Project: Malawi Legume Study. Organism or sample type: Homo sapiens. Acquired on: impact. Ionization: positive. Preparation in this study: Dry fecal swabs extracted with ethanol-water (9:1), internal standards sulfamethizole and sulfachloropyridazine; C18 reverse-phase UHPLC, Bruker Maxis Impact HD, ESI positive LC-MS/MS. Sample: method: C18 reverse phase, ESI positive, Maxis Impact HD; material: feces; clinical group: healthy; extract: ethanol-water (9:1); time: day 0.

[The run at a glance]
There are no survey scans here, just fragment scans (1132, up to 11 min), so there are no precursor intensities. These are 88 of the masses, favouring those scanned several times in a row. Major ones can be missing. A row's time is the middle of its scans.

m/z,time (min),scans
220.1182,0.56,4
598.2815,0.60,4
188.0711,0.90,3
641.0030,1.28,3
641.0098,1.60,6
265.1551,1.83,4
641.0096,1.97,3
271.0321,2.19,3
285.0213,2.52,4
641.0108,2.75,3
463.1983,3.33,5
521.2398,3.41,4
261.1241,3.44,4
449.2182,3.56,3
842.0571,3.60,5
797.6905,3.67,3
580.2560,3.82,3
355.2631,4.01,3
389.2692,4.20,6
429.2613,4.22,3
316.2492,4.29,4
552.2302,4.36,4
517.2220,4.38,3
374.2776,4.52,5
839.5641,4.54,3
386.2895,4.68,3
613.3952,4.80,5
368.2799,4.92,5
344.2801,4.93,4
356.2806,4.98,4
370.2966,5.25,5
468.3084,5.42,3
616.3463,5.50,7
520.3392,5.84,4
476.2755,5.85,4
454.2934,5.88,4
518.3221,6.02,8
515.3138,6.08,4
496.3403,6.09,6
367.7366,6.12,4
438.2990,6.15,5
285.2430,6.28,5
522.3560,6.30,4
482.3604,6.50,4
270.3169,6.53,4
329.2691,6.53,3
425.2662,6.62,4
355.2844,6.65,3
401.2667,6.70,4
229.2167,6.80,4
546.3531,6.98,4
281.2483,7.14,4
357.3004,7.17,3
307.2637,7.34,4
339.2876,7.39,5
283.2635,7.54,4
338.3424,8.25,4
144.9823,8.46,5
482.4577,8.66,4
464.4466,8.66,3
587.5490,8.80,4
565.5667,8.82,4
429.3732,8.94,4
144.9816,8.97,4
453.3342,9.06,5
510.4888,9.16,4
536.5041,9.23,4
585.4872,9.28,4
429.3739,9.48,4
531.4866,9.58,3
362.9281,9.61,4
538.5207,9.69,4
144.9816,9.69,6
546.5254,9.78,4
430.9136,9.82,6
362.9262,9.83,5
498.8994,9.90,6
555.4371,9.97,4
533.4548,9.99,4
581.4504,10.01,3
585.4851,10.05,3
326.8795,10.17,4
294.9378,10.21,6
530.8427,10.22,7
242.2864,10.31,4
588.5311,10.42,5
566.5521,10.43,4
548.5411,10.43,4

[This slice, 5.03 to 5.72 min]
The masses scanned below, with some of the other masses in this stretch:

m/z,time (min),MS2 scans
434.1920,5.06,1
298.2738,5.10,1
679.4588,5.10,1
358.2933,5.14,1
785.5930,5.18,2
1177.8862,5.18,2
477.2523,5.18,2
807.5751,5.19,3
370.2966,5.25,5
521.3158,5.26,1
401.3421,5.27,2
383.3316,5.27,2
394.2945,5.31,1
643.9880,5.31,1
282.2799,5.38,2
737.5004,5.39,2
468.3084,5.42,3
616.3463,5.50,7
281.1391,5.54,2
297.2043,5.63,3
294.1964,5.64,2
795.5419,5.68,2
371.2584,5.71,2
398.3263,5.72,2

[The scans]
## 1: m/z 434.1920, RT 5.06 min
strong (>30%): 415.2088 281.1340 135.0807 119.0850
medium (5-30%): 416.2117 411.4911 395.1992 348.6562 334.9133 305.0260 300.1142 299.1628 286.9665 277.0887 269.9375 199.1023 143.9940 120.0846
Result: By mass alone: 135.0807 C9H11O+, 119.0850 C9H11+. No formula scored well. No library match.

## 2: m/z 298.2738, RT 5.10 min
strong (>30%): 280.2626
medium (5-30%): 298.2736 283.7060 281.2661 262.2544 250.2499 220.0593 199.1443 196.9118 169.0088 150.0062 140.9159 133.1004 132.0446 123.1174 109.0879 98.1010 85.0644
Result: C18H36NO2+; most likely C18H35NO2 as [M+H]+. No structure assigned. Confidence 0.87.
Annotated peaks: 85.0644 C5H9O+ | 123.1174 C9H15+ loss of C9H21NO2 | 133.1004 C10H13+ | 280.2626 C18H34NO+ loss of H2O | 298.2736 C18H36NO2+ (precursor)

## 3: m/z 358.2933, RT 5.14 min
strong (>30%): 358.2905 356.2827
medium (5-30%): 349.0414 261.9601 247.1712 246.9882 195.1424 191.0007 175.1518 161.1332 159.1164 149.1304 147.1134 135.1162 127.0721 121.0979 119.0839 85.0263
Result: By mass alone: 135.1162 C10H15+. No formula scored well. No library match.

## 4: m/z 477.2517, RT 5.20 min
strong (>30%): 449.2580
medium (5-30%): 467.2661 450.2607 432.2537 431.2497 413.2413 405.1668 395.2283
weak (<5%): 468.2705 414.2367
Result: Formula candidates: C25H38N2O5P+ 0.13. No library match.

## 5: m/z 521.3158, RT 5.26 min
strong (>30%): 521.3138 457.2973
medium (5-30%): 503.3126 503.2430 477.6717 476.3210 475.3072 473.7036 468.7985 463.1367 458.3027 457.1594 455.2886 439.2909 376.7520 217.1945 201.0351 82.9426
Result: Neutral losses: CH2O2 to 475.3072, CH2O2 + H2O to 457.2973. No formula scored well. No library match.

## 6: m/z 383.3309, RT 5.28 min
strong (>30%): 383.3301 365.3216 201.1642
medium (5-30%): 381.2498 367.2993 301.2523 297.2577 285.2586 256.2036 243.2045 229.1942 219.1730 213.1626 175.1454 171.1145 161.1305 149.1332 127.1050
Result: Ion formula probably C27H43O+.

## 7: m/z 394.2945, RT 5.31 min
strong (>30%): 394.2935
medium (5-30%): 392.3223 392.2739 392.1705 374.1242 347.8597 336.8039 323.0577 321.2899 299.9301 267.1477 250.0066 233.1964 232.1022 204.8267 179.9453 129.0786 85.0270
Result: Ion formula probably C23H40NO4+. This scan alone may not settle the call.

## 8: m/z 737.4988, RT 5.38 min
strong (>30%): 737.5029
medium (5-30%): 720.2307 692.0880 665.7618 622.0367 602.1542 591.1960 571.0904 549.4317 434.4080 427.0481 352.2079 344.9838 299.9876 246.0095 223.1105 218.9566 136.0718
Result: Ion formula probably C36H74NaO13+. Another ion of the same compound would help confirm this.

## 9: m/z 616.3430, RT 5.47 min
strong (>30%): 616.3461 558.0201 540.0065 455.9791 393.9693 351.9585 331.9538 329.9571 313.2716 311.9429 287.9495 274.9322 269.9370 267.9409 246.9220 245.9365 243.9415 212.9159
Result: Ion formula probably C27H55NO12P+. This scan alone may not settle the call. Some main peaks are unassigned, so the spectrum may be mixed.

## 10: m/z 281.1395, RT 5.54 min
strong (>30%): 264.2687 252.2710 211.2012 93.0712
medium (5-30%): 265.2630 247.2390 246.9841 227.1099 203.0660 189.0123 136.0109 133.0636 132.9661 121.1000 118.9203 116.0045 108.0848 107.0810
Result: Ion formula probably C15H21O5+. This scan alone may not settle the call. Some main peaks are unassigned, so the spectrum may be mixed.

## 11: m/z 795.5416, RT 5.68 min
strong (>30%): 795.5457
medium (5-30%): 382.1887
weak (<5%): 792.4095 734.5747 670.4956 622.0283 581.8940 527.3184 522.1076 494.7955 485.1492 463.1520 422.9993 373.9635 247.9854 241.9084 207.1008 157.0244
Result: Ion formula probably C39H80NaO14+. Another ion of the same compound would help confirm this.

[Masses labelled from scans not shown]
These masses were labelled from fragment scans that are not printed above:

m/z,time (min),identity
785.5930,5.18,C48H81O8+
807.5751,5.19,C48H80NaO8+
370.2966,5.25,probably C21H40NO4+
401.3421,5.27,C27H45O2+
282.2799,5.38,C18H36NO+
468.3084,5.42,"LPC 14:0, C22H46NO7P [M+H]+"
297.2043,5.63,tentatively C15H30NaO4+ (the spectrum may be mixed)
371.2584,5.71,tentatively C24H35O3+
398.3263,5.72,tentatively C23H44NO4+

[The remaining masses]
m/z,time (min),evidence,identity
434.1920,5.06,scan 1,unknown
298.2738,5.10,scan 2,probably C18H35NO2 [M+H]+
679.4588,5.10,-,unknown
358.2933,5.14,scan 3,unknown
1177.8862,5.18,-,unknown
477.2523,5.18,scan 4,unknown
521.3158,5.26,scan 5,unknown
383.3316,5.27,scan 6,tentatively C27H43O+
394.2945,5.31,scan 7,tentatively C23H40NO4+
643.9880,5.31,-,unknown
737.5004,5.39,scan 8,tentatively C36H74NaO13+
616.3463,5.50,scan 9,tentatively C27H55NO12P+ (the spectrum may be mixed)
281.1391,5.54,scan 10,tentatively C15H21O5+ (the spectrum may be mixed)
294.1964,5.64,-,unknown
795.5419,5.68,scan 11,tentatively C39H80NaO14+